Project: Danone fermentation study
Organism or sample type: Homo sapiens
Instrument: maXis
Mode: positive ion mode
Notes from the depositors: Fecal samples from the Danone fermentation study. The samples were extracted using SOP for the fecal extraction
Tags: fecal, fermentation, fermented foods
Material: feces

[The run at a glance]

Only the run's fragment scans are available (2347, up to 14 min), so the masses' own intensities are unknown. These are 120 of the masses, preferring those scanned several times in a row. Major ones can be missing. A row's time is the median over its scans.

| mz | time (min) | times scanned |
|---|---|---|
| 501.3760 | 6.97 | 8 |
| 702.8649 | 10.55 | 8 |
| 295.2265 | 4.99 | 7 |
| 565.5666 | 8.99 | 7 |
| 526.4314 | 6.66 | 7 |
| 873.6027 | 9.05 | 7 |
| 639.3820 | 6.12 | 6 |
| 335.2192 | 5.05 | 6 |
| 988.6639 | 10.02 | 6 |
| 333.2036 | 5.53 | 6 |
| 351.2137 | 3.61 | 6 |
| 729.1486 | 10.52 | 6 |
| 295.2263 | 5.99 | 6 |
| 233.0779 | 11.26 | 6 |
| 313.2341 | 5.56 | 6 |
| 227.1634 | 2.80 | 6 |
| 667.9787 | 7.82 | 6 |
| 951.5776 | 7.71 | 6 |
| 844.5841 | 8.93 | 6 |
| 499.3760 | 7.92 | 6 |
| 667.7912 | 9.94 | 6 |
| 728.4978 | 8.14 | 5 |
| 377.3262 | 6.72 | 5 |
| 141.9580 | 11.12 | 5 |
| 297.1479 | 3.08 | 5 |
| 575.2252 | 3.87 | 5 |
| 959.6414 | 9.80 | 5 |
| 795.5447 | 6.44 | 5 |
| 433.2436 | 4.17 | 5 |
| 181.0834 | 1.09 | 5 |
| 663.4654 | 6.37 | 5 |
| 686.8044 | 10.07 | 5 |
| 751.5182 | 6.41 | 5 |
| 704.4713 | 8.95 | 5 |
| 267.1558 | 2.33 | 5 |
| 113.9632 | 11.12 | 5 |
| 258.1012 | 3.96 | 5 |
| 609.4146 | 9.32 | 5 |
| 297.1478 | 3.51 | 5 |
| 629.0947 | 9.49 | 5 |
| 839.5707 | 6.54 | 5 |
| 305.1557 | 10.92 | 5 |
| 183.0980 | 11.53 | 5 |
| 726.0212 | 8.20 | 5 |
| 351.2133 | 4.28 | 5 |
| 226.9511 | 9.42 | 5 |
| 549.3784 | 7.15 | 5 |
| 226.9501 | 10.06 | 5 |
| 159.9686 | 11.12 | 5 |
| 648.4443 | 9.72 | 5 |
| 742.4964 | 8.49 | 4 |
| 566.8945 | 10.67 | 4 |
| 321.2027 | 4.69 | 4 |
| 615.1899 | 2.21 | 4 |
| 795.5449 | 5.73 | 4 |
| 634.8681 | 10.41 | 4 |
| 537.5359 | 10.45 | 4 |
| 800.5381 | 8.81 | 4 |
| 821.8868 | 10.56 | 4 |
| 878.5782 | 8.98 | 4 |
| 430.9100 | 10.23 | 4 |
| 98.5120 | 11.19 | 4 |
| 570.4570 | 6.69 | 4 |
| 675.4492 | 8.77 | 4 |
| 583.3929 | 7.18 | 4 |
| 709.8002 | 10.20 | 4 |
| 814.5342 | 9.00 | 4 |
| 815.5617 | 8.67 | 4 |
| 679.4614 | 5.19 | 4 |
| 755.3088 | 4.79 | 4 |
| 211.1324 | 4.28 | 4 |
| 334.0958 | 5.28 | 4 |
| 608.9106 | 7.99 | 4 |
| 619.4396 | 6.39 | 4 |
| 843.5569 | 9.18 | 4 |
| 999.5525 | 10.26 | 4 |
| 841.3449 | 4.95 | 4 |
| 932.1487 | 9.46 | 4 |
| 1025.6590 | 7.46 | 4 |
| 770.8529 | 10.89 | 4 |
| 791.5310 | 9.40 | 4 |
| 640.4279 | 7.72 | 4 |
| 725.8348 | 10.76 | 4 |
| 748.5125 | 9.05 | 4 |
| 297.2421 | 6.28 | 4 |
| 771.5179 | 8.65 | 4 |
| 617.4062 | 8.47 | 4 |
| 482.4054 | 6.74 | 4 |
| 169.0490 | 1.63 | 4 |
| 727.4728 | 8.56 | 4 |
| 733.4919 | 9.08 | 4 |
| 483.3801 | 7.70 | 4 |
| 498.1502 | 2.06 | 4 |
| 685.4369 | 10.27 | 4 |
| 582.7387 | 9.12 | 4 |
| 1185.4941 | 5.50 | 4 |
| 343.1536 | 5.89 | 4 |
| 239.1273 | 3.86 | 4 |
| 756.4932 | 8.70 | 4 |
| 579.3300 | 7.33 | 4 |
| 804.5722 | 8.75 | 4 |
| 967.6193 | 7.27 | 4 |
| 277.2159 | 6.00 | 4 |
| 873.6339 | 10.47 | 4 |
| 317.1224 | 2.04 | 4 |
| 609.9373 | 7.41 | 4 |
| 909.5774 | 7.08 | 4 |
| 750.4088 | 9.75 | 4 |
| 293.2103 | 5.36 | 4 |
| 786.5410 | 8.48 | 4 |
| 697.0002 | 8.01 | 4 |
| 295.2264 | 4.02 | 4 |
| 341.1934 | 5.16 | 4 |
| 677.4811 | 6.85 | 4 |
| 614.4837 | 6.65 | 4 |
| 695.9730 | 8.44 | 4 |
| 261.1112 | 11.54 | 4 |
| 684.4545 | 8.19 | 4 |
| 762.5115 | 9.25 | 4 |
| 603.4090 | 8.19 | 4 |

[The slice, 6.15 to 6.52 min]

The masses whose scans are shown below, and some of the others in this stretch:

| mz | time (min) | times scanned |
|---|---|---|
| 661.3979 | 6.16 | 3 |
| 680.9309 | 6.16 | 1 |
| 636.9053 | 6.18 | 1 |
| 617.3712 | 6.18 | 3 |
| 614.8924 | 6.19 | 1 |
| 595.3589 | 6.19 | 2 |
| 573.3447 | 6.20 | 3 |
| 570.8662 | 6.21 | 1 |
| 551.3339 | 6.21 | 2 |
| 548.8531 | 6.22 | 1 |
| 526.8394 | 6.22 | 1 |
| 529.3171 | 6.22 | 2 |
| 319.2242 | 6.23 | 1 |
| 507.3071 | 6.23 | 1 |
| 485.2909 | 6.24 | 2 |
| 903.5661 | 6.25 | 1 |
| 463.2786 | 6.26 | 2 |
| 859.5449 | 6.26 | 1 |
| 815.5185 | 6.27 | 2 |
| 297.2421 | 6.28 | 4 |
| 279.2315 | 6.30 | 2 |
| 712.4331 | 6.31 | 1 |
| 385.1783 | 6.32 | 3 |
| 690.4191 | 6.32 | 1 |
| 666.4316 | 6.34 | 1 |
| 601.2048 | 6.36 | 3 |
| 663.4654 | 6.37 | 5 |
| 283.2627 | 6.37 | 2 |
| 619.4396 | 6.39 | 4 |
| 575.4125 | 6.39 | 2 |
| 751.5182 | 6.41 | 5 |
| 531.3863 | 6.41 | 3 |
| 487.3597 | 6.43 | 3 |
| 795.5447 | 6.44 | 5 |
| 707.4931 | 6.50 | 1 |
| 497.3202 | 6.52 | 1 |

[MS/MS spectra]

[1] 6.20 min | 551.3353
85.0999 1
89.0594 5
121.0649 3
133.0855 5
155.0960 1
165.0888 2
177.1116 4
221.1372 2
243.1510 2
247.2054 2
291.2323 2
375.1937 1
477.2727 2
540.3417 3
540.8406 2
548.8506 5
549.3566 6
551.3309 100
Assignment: Fragments with one fitting formula: 121.0649 C8H9O+, 89.0594 C4H9O2+. Possible markers: 89.0594 (polyethylene glycol unit). No confident formula. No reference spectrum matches.

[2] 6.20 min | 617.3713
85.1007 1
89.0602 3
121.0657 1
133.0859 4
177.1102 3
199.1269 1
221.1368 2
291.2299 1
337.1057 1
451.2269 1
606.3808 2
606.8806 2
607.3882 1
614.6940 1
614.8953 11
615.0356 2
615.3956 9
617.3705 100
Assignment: Fragments with one fitting formula: 133.0859 C6H13O3+, 89.0602 C4H9O2+, 85.1007 C6H13+. Possible markers: 133.0859 (polyethylene glycol unit), 89.0602 (polyethylene glycol unit). No confident formula. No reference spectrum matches.

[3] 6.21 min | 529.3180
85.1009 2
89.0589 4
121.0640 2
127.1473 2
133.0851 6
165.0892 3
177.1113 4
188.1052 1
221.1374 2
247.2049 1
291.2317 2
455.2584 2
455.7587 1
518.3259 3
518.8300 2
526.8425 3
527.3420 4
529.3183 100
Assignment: Fragments with one fitting formula: 127.1473 C9H19+, 89.0589 C4H9O2+, 85.1009 C6H13+. Possible markers: 89.0589 (polyethylene glycol unit). No confident formula. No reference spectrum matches.

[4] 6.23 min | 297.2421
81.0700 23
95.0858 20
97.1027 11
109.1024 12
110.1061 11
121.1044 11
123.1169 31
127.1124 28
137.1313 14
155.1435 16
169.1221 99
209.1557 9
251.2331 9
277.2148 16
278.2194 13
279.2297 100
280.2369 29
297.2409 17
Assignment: Ion formula C18H33O3+; adduct and structure open. Confidence 1.00.
Assigned peaks:
81.0700 C6H9+
95.0858 C7H11+
123.1169 C9H15+
137.1313 C10H17+
155.1435 C10H19O+
169.1221 C10H17O2+
279.2297 C18H31O2+ (H2O lost)
297.2409 C18H33O3+ precursor

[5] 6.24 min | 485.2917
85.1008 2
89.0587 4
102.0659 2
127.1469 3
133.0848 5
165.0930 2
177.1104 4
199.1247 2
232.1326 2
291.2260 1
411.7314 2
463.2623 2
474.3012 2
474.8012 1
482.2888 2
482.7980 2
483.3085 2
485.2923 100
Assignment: Fragments with one fitting formula: 127.1469 C9H19+, 89.0587 C4H9O2+, 85.1008 C6H13+. Possible markers: 89.0587 (polyethylene glycol unit). No confident formula. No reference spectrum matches.

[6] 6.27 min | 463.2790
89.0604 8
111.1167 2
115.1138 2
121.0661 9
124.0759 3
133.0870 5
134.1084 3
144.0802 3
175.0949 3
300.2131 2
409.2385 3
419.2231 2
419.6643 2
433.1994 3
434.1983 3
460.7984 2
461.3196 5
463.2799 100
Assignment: Fragments with one fitting formula: 144.0802 C10H10N+, 124.0759 C7H10NO+, 111.1167 C8H15+. No confident formula. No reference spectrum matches.

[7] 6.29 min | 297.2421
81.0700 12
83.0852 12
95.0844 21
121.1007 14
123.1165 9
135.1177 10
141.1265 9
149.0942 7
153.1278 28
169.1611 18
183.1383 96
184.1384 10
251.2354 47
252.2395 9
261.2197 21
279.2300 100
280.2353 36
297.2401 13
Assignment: Ion formula C18H33O3+; adduct and structure open. Confidence 1.00.
Assigned peaks:
81.0700 C6H9+
83.0852 C6H11+
95.0844 C7H11+
121.1007 C9H13+
123.1165 C9H15+
141.1265 C9H17O+
153.1278 C10H17O+
183.1383 C11H19O2+
251.2354 C17H31O+ (CH2O2 lost)
261.2197 C18H29O+ (2 H2O lost)
279.2300 C18H31O2+ (H2O lost)
297.2401 C18H33O3+ precursor

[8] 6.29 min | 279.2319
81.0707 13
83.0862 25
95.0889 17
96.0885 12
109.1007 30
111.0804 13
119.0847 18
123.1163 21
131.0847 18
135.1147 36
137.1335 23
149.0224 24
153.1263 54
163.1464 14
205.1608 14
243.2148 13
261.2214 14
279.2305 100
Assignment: Ion formula C18H31O2+; adduct and structure open.

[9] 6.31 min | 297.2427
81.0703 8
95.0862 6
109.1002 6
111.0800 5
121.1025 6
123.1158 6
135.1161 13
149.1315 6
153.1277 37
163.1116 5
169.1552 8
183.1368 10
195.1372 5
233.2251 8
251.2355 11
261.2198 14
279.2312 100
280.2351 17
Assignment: Ion C18H33O3+, likely [M+H]+ of C18H32O3; structure open. Confidence 0.83.
Assigned peaks:
81.0703 C6H9+
95.0862 C7H11+
109.1002 C8H13+
111.0800 C7H11O+
123.1158 C9H15+
135.1161 C10H15+
149.1315 C11H17+
153.1277 C10H17O+
163.1116 C11H15O+
183.1368 C11H19O2+
195.1372 C12H19O2+
233.2251 C17H29+ (CH2O2 + H2O lost)
251.2355 C17H31O+ (CH2O2 lost)
261.2198 C18H29O+ (2 H2O lost)
279.2312 C18H31O2+ (H2O lost)

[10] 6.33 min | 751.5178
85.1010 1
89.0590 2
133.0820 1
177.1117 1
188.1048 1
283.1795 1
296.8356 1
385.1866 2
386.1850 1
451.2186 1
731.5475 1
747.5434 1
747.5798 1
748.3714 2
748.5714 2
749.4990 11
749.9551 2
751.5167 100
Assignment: Ion formula probably C37H76NaO13+. This ion alone may not settle the call.

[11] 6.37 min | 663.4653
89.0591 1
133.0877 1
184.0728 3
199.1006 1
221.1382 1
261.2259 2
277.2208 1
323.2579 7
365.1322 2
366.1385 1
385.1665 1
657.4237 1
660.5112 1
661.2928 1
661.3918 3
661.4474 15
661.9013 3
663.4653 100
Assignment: Ion formula probably C33H68NaO11+. This ion alone may not settle the call.

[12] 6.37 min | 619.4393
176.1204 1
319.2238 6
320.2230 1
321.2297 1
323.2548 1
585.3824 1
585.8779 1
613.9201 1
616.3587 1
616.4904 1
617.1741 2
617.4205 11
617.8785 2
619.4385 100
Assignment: Ion formula probably C31H64NaO10+. This ion alone may not settle the call.

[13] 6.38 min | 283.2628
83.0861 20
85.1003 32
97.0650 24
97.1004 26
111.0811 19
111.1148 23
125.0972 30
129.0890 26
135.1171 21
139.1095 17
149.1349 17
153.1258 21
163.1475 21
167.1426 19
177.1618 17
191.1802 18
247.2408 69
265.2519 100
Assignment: Ion formula C18H35O2+; adduct and structure open. Confidence 1.00.
Assigned peaks:
83.0861 C6H11+
85.1003 C6H13+
97.0650 C6H9O+
97.1004 C7H13+
111.0811 C7H11O+
135.1171 C10H15+
167.1426 C11H19O+
247.2408 C18H31+ (2 H2O lost)
265.2519 C18H33O+ (H2O lost)

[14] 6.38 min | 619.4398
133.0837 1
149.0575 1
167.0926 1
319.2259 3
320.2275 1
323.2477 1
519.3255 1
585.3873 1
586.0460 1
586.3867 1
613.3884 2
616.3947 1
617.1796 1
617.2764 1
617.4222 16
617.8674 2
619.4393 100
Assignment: Ion formula probably C31H64NaO10+. This ion alone may not settle the call.

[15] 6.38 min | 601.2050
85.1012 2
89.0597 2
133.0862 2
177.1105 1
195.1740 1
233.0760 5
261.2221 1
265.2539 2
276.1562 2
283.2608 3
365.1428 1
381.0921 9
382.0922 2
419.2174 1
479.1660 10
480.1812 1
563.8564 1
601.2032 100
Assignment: Ion formula probably C32H34NaO10+. This scan alone may not settle the call. Confidence 0.71.
Assigned peaks:
85.1012 C6H13+
89.0597 C4H9O2+
133.0862 C6H13O3+
195.1740 C13H23O+
381.0921 C19H18NaO7+
601.2032 C32H34NaO10+ precursor

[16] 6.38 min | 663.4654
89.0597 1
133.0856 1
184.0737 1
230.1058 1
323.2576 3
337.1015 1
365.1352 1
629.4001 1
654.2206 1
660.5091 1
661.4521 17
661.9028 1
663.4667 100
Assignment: Ion formula probably C33H68NaO11+. This ion alone may not settle the call.

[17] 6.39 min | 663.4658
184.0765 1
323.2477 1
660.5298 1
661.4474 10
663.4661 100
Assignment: Ion formula probably C33H68NaO11+. This ion alone may not settle the call.

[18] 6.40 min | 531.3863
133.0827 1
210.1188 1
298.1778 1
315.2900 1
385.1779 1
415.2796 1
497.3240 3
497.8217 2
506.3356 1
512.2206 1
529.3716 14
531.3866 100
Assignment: Ion formula probably C27H56NaO8+. This ion alone may not settle the call.

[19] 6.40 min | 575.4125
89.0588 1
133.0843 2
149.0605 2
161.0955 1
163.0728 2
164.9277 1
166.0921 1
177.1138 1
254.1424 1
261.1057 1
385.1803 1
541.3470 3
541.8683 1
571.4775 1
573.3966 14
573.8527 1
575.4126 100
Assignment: Ion formula C29H60NaO9+; adduct and structure open. This ion alone may not settle the call.

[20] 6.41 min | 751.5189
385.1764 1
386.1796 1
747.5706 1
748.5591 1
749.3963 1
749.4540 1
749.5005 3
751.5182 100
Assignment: Ion formula probably C37H76NaO13+. This ion alone may not settle the call.

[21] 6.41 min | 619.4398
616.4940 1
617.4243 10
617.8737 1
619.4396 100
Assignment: Ion formula probably C31H64NaO10+. This ion alone may not settle the call.

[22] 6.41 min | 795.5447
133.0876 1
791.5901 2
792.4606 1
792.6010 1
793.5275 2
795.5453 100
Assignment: Ion formula probably C39H80NaO14+. This ion alone may not settle the call.

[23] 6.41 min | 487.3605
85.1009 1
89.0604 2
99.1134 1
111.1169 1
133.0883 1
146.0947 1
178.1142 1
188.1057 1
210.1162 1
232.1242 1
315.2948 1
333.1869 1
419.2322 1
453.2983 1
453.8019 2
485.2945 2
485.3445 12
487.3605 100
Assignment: Ion formula probably C25H52NaO7+. This ion alone may not settle the call.

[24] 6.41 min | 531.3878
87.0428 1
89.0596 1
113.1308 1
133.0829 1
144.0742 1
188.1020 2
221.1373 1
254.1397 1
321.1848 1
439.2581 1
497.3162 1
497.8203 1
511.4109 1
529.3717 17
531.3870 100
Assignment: Ion formula probably C27H56NaO8+. This ion alone may not settle the call.

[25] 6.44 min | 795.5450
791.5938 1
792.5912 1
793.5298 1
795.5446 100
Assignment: Ion formula probably C39H80NaO14+. This ion alone may not settle the call.

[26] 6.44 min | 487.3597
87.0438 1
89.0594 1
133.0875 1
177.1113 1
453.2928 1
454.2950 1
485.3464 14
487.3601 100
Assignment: Ion formula probably C25H52NaO7+. This ion alone may not settle the call.

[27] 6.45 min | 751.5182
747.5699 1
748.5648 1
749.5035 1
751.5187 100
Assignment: Ion formula probably C37H76NaO13+. This ion alone may not settle the call.

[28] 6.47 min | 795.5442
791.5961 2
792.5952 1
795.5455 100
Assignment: Ion formula probably C39H80NaO14+. This ion alone may not settle the call.

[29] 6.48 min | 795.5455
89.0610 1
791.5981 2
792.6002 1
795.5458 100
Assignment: Ion formula probably C39H80NaO14+. This ion alone may not settle the call.

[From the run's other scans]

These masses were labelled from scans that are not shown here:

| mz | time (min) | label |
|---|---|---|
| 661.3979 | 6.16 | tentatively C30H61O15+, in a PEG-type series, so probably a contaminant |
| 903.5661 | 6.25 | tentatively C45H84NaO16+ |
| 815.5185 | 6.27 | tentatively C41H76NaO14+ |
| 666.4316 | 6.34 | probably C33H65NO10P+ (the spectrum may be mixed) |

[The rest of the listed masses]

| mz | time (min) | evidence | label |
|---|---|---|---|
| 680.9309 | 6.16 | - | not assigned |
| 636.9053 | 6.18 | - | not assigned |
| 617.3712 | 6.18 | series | likely an ethoxylated polymer, one of a series with steps of C2H4O |
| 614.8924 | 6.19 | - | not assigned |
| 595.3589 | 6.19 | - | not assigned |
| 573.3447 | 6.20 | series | likely an ethoxylated polymer, one of a series with steps of C2H4O |
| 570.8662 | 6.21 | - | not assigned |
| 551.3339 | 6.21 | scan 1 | not assigned |
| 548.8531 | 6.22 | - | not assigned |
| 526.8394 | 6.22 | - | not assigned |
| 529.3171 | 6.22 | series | likely an ethoxylated polymer, one of a series with steps of C2H4O |
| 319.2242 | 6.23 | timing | probably [M+Na]+ of the molecule that gives 297.2421 (C18H32O3) |
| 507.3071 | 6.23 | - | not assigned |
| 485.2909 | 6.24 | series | likely an ethoxylated polymer, one of a series with steps of C2H4O |
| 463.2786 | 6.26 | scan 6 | not assigned |
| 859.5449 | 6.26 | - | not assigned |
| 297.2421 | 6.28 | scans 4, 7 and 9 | probably C18H32O3 [M+H]+ |
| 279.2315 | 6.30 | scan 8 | probably C18H31O2+ |
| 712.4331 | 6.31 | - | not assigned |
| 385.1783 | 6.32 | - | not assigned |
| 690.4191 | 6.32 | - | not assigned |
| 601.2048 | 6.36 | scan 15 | tentatively C32H34NaO10+ |
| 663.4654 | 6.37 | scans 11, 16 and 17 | tentatively C33H68NaO11+, in a PEG-type series, so probably a contaminant |
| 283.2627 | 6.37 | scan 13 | C18H35O2+ |
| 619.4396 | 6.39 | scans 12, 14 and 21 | tentatively C31H64NaO10+, in a PEG-type series, so probably a contaminant |
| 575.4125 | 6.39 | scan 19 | probably C29H60NaO9+, in a PEG-type series, so probably a contaminant |
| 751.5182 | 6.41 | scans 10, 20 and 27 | tentatively C37H76NaO13+, in a PEG-type series, so probably a contaminant |
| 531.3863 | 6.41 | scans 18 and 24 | tentatively C27H56NaO8+, in a PEG-type series, so probably a contaminant |
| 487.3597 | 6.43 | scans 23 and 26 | tentatively C25H52NaO7+, in a PEG-type series, so probably a contaminant |
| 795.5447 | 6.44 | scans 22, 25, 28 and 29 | tentatively C39H80NaO14+, in a PEG-type series, so probably a contaminant |
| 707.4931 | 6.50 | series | likely an ethoxylated polymer, one of a series with steps of C2H4O |
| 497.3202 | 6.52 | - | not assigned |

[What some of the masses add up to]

- At 6.28 min, 2 masses probably come from one molecule, C18H32O3: 297.2421 [M+H]+ and 319.2242 [M+Na]+.